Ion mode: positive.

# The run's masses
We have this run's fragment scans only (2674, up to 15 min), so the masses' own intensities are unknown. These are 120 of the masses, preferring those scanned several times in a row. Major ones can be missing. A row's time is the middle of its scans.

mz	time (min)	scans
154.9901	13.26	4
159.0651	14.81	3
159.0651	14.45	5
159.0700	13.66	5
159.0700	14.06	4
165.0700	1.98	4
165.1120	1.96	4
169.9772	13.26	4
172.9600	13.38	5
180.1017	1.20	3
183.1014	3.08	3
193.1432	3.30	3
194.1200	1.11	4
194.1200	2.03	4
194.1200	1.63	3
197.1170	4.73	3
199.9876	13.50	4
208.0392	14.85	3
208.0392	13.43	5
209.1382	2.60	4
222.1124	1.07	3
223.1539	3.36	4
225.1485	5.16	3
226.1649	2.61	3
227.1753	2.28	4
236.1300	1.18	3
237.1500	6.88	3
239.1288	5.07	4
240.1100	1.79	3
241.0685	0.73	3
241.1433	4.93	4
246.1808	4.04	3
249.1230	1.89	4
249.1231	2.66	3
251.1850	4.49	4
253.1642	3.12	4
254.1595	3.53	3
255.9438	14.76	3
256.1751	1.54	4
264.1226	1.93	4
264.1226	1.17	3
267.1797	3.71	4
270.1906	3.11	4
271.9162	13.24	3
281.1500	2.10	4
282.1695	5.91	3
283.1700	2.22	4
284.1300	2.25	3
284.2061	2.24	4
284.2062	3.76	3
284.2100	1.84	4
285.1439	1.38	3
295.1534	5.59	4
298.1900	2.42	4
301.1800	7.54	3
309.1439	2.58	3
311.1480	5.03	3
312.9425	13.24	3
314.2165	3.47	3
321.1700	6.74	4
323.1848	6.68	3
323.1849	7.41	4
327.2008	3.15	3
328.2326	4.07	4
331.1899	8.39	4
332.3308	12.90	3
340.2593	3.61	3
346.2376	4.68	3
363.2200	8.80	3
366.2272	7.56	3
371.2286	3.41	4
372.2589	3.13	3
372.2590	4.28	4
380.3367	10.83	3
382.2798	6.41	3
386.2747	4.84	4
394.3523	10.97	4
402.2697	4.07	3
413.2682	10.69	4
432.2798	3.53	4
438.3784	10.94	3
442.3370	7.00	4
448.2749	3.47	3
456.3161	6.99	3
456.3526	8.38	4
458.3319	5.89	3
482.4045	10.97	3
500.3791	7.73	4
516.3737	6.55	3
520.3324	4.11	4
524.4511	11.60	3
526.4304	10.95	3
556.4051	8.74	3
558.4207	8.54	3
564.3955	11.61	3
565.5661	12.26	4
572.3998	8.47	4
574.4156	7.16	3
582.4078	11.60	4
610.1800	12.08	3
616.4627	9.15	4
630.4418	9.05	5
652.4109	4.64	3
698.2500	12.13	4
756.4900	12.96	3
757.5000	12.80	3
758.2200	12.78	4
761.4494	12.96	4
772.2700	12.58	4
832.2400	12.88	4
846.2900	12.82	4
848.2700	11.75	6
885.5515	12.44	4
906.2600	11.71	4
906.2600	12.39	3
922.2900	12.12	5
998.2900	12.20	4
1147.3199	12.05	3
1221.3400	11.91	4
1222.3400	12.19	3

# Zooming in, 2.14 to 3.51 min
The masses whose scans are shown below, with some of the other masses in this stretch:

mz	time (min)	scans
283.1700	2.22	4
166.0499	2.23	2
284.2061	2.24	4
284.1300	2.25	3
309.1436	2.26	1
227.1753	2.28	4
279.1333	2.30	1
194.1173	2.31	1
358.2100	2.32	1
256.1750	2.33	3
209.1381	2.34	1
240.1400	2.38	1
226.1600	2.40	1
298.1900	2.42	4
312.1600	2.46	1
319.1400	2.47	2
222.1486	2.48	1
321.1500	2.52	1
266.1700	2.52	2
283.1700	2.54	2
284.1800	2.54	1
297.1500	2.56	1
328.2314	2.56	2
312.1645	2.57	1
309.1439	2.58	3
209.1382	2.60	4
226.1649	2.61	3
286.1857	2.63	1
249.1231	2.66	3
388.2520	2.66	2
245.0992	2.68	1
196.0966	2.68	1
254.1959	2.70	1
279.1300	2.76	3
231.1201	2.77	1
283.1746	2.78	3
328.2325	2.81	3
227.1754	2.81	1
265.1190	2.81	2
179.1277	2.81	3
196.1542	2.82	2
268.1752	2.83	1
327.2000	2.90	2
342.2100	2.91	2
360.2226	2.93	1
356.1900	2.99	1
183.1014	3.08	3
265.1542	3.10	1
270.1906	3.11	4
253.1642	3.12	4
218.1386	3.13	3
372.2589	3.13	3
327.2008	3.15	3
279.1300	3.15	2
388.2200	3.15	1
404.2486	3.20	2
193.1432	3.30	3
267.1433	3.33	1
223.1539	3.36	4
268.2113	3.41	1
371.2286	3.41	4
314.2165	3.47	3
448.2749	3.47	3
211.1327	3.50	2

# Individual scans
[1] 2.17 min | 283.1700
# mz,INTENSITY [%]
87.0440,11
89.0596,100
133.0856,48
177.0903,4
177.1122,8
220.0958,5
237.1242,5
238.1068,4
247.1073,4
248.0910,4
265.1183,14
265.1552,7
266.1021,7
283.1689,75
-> Low-mass fragments fit 89.0596 C4H9O2+, 87.0440 C4H7O2+.

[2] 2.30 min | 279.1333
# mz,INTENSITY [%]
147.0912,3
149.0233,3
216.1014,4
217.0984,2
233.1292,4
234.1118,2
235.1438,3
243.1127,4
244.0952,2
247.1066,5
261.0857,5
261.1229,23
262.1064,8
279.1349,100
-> The ion is C14H19N2O4+.
Fragment ions:
147.0912 C9H11N2+
149.0233 C8H5O3+
216.1014 C13H14NO2+
234.1118 C13H16NO3+
235.1438 C13H19N2O2+
243.1127 C14H15N2O2+
247.1066 C13H15N2O3+
261.1229 C14H17N2O3+
262.1064 C14H16NO4+
279.1349 C14H19N2O4+ precursor

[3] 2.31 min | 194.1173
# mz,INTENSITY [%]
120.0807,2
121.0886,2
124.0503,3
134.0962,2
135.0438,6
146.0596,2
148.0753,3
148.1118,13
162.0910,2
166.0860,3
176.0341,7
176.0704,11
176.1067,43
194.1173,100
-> The ion is C11H16NO2+.
Fragment ions:
134.0962 C9H12N+
135.0438 C8H7O2+
146.0596 C9H8NO+
148.0753 C9H10NO+
148.1118 C10H14N+
162.0910 C10H12NO+
166.0860 C9H12NO2+
176.1067 C11H14NO+
194.1173 C11H16NO2+ precursor

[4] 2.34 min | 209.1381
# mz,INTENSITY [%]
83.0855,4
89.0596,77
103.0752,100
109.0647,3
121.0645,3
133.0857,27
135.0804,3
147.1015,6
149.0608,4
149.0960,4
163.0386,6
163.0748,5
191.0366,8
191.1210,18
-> Likely COCCOCCOCCOCCO (C9H20O5, [M+H]+). Likely class: Organooxygen compounds.
Candidates for C9H20O5 [M+H]+, with the chance of each:
COCCOCCOCCOCCO 0.80
something else 0.20
Fragment ions:
83.0855 C6H11+
89.0596 C4H9O2+
103.0752 C5H11O2+
147.1015 C7H15O3+

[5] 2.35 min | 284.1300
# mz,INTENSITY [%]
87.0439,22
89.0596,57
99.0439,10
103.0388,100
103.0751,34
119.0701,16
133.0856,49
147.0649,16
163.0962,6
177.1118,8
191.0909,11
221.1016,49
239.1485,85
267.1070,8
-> Low-mass fragments fit 119.0701 C5H11O3+, 103.0751 C5H11O2+, 103.0388 C4H7O3+, 99.0439 C5H7O2+, 89.0596 C4H9O2+, 87.0439 C4H7O2+.

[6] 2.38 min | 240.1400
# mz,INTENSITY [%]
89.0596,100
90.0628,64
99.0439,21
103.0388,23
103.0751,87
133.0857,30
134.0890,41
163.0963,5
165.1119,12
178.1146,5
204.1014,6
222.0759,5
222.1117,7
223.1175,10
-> Low-mass fragments fit 165.1119 C7H17O4+.

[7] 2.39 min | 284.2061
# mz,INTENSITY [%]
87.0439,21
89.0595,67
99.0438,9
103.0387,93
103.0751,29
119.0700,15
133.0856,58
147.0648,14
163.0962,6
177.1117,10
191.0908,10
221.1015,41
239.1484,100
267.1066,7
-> C12H30NO6+; most likely C12H26O6 as [M+NH4]+. No structure assigned.
Fragment ions:
87.0439 C4H7O2+
89.0595 C4H9O2+
99.0438 C5H7O2+
103.0387 C4H7O3+
103.0751 C5H11O2+
119.0700 C5H11O3+
147.0648 C6H11O4+
239.1484 C10H23O6+

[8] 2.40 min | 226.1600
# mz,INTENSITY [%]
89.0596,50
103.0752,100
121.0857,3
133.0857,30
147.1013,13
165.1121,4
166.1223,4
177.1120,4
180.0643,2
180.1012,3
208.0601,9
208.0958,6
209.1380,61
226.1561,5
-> Not annotated.

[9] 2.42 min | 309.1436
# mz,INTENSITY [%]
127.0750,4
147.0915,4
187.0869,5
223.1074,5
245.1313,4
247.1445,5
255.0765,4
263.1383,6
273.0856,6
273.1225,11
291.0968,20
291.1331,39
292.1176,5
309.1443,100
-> The ion is C15H21N2O5+.
Fragment ions:
127.0750 C7H11O2+
147.0915 C9H11N2+
187.0869 C11H11N2O+
223.1074 C11H15N2O3+
247.1445 C14H19N2O2+
263.1383 C14H19N2O3+
273.1225 C15H17N2O3+
291.1331 C15H19N2O4+
292.1176 C15H18NO5+
309.1443 C15H21N2O5+ precursor

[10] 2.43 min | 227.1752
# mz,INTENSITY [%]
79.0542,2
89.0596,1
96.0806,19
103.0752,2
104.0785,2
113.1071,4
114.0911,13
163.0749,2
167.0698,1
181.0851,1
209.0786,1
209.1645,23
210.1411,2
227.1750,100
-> The ion is C12H23N2O2+.
Fragment ions:
79.0542 C6H7+
96.0806 C6H10N+
103.0752 C5H11O2+
113.1071 C6H13N2+
114.0911 C6H12NO+
209.1645 C12H21N2O+
227.1750 C12H23N2O2+ precursor

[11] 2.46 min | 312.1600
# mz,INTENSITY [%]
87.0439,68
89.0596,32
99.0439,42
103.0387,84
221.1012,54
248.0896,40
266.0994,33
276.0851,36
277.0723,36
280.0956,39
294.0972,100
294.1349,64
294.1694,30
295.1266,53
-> Low-mass fragments fit 103.0387 C4H7O3+, 99.0439 C5H7O2+, 89.0596 C4H9O2+, 87.0439 C4H7O2+.

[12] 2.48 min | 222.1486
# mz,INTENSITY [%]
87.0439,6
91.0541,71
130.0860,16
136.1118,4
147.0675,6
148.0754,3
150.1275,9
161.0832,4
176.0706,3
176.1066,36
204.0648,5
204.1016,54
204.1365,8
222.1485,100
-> The ion is C13H20NO2+.
Fragment ions:
87.0439 C4H7O2+
91.0541 C7H7+
130.0860 C6H12NO2+
136.1118 C9H14N+
148.0754 C9H10NO+
150.1275 C10H16N+
176.1066 C11H14NO+
222.1485 C13H20NO2+ precursor

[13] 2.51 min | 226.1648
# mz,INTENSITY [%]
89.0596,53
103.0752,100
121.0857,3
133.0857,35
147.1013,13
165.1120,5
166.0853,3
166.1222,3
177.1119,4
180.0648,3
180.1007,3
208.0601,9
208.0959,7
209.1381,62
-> Likely COCCOCCOCCOCCO (C9H20O5, [M+NH4]+).
Candidates for C9H20O5 [M+NH4]+, with the chance of each:
COCCOCCOCCOCCO 0.71
something else 0.29
Fragment ions:
89.0596 C4H9O2+
103.0752 C5H11O2+
147.1013 C7H15O3+
165.1120 C7H17O4+
209.1381 C9H21O5+

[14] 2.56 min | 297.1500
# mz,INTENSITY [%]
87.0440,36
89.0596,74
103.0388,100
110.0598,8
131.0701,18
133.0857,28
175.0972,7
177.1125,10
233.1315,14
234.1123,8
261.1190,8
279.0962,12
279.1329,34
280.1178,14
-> Low-mass fragments fit 131.0701 C6H11O3+, 103.0388 C4H7O3+, 89.0596 C4H9O2+, 87.0440 C4H7O2+.

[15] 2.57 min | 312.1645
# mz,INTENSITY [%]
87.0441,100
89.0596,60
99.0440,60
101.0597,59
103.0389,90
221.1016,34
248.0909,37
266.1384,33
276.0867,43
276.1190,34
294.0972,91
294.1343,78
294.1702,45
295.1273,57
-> Best ion formula, uncertain: C12H26NO8+. A better scan would help confirm this.

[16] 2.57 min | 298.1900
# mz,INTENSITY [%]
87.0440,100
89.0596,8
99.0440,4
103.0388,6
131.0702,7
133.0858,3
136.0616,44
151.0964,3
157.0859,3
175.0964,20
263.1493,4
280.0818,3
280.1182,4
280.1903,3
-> Low-mass fragments fit 89.0596 C4H9O2+, 87.0440 C4H7O2+.

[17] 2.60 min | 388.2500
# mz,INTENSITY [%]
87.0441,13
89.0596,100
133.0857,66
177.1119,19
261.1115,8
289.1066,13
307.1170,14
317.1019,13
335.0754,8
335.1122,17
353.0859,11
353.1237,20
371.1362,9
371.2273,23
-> Low-mass fragments fit 89.0596 C4H9O2+, 87.0441 C4H7O2+. Tentative formulas, best first: C20H38NO4S+ 0.22.

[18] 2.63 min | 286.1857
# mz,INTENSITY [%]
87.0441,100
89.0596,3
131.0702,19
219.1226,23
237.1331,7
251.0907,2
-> C11H28NO7+; most likely C11H24O7 as [M+NH4]+. No structure assigned.
Candidates for C11H24O7 [M+NH4]+, with the chance of each:
COC(O)COCCOCCOCCOCCO 0.15
something else 0.85
Fragment ions:
87.0441 C4H7O2+
131.0702 C6H11O3+
219.1226 C10H19O5+
237.1331 C10H21O6+

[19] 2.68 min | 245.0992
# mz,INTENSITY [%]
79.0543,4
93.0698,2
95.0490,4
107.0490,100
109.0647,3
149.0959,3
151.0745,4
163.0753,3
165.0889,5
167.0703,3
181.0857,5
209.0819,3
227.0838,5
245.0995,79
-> C9H18NaO6+; most likely C9H18O6 as [M+Na]+. No structure assigned. Another ion of the same compound would help confirm this.
Fragment ions:
95.0490 C6H7O+
107.0490 C7H7O+
151.0745 C9H11O2+
165.0889 C8H14NaO2+
245.0995 C9H18NaO6+ precursor

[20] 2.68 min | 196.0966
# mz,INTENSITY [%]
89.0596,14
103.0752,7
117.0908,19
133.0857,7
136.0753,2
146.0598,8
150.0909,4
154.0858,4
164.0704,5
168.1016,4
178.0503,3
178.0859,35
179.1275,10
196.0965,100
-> C10H14NO3+; most likely C10H13NO3 as [M+H]+. No structure assigned.
Fragment ions:
89.0596 C4H9O2+
103.0752 C5H11O2+
136.0753 C8H10NO+
146.0598 C9H8NO+
150.0909 C9H12NO+
154.0858 C8H12NO2+
164.0704 C9H10NO2+
168.1016 C9H14NO2+
178.0859 C10H12NO2+
196.0965 C10H14NO3+ precursor

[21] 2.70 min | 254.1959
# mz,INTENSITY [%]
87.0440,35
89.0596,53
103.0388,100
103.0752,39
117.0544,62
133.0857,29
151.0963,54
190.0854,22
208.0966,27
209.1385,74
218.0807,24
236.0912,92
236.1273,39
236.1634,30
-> C11H28NO5+; most likely C11H24O5 as [M+NH4]+. No structure assigned. A better scan would help confirm this.
Fragment ions:
87.0440 C4H7O2+
89.0596 C4H9O2+
103.0388 C4H7O3+
103.0752 C5H11O2+
117.0544 C5H9O3+
151.0963 C6H15O4+
209.1385 C9H21O5+

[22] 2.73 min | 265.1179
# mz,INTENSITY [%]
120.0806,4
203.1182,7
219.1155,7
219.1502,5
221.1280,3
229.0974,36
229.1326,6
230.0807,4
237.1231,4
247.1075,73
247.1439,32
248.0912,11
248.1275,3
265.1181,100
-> The ion is C13H17N2O4+.
Fragment ions:
120.0806 C8H10N+
203.1182 C12H15N2O+
221.1280 C12H17N2O2+
229.0974 C13H13N2O2+
230.0807 C13H12NO3+
237.1231 C12H17N2O3+
247.1075 C13H15N2O3+
248.0912 C13H14NO4+
265.1181 C13H17N2O4+ precursor

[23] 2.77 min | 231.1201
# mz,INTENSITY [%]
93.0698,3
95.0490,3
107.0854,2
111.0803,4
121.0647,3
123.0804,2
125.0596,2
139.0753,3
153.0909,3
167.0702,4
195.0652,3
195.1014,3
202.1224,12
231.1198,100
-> Low-mass fragments fit 107.0854 C8H11+, 93.0698 C7H9+.

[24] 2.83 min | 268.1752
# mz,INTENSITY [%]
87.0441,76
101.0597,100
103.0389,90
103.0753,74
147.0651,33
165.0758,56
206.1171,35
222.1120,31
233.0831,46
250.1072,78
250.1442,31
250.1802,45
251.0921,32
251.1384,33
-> Low-mass fragments fit 165.0758 C6H13O5+, 103.0753 C5H11O2+.

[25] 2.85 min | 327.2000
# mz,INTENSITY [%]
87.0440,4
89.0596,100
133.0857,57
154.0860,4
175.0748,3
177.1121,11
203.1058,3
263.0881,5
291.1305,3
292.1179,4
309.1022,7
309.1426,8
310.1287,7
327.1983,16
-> [M+H]+ of C14H30O8; a weak lead is heptaethylene glycol, OCCOCCOCCOCCOCCOCCOCCO or something close to it.
Candidates for C14H30O8 [M+H]+, with the chance of each:
heptaethylene glycol, OCCOCCOCCOCCOCCOCCOCCO 0.14
something else 0.86
Fragment ions:
89.0596 C4H9O2+
177.1121 C8H17O4+
327.1983 C14H31O8+ precursor

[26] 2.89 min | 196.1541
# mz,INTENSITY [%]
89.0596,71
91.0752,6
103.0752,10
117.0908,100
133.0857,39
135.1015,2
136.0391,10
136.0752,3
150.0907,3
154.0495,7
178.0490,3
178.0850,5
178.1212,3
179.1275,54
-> Likely 2-[2-(2-Ethoxyethoxy)ethoxy]ethanol, CCOCCOCCOCCO (C8H18O4, [M+NH4]+).
Candidates for C8H18O4 [M+NH4]+, with the chance of each:
2-[2-(2-Ethoxyethoxy)ethoxy]ethanol, CCOCCOCCOCCO 0.73
something else 0.27
Fragment ions:
89.0596 C4H9O2+
91.0752 C4H11O2+
103.0752 C5H11O2+
117.0908 C6H13O2+
179.1275 C8H19O4+

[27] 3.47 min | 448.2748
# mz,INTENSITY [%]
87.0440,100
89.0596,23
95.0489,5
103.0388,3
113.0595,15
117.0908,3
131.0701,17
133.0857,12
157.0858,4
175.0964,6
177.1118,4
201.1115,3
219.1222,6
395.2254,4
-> Best ion formula, uncertain: C18H42NO11+.
Fragment ions:
87.0440 C4H7O2+
89.0596 C4H9O2+
95.0489 C6H7O+
113.0595 C6H9O2+
131.0701 C6H11O3+
175.0964 C8H15O4+
219.1222 C10H19O5+

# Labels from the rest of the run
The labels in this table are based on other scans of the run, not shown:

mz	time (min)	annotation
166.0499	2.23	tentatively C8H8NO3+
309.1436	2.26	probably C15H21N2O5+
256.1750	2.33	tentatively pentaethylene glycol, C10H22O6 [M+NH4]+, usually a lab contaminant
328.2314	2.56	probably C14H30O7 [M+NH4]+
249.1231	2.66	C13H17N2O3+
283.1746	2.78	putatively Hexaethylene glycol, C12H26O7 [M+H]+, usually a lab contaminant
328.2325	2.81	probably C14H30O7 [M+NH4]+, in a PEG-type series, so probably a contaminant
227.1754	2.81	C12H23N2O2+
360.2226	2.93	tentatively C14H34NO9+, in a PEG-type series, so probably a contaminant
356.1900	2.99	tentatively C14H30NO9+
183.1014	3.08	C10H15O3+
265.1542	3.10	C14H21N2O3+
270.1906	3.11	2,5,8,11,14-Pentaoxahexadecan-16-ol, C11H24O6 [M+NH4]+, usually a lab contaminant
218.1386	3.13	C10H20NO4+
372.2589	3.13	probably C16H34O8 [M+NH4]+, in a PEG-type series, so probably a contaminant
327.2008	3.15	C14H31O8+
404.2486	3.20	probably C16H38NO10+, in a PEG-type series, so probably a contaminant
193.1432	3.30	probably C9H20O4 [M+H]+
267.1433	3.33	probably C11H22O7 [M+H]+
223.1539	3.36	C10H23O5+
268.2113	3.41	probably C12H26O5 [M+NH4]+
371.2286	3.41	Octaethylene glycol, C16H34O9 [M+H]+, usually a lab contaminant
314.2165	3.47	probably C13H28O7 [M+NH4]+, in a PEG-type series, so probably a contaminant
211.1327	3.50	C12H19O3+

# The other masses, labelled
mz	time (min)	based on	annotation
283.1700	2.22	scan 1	no label
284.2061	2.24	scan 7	probably C12H26O6 [M+NH4]+
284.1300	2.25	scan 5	no label
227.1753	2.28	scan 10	C12H23N2O2+
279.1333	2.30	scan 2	C14H19N2O4+
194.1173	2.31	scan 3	C11H16NO2+
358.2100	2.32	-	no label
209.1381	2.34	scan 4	likely COCCOCCOCCOCCO, C9H20O5 [M+H]+, usually a lab contaminant
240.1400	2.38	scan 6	no label
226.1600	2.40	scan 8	no label
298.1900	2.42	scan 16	no label
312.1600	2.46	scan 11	no label
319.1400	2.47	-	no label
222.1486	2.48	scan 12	C13H20NO2+
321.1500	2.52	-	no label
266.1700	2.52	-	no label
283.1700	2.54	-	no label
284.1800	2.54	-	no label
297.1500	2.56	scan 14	no label
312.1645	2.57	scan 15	tentatively C12H26NO8+
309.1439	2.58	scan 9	C15H21N2O5+
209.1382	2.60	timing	probably [M+H]+ of the molecule that gives 226.1649 (likely COCCOCCOCCOCCO), usually a lab contaminant
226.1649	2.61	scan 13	likely COCCOCCOCCOCCO, C9H20O5 [M+NH4]+, usually a lab contaminant
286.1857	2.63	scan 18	probably C11H24O7 [M+NH4]+
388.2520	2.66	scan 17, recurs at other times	no label (perhaps background, or a peak's tail)
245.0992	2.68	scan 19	probably C9H18O6 [M+Na]+
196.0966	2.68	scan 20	probably C10H13NO3 [M+H]+
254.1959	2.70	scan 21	probably C11H24O5 [M+NH4]+
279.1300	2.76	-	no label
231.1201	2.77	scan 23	no label
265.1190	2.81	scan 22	C13H17N2O4+
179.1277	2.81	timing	probably [M+H]+ of the molecule that gives 196.1542 (likely 2-[2-(2-Ethoxyethoxy)ethoxy]ethanol), usually a lab contaminant
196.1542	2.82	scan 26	likely 2-[2-(2-Ethoxyethoxy)ethoxy]ethanol, C8H18O4 [M+NH4]+, usually a lab contaminant
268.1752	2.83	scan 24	no label
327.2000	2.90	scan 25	tentatively heptaethylene glycol or an isomer, C14H30O8 [M+H]+, usually a lab contaminant
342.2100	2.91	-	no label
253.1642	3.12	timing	probably [M+H]+ of the molecule that gives 270.1906 (2,5,8,11,14-Pentaoxahexadecan-16-ol), usually a lab contaminant
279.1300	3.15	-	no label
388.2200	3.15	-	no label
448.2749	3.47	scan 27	tentatively C18H42NO11+, in a PEG-type series, so probably a contaminant

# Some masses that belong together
- At 2.61 min, 2 masses probably come from one molecule, likely COCCOCCOCCOCCO (C9H20O5), usually a lab contaminant: 226.1649 [M+NH4]+ and 209.1382 [M+H]+.
- At 2.82 min, 2 masses probably come from one molecule, likely 2-[2-(2-Ethoxyethoxy)ethoxy]ethanol (C8H18O4), usually a lab contaminant: 196.1542 [M+NH4]+ and 179.1277 [M+H]+.
- At 3.11 min, 2 masses probably come from one molecule, 2,5,8,11,14-Pentaoxahexadecan-16-ol (C11H24O6), usually a lab contaminant: 270.1906 [M+NH4]+ and 253.1642 [M+H]+.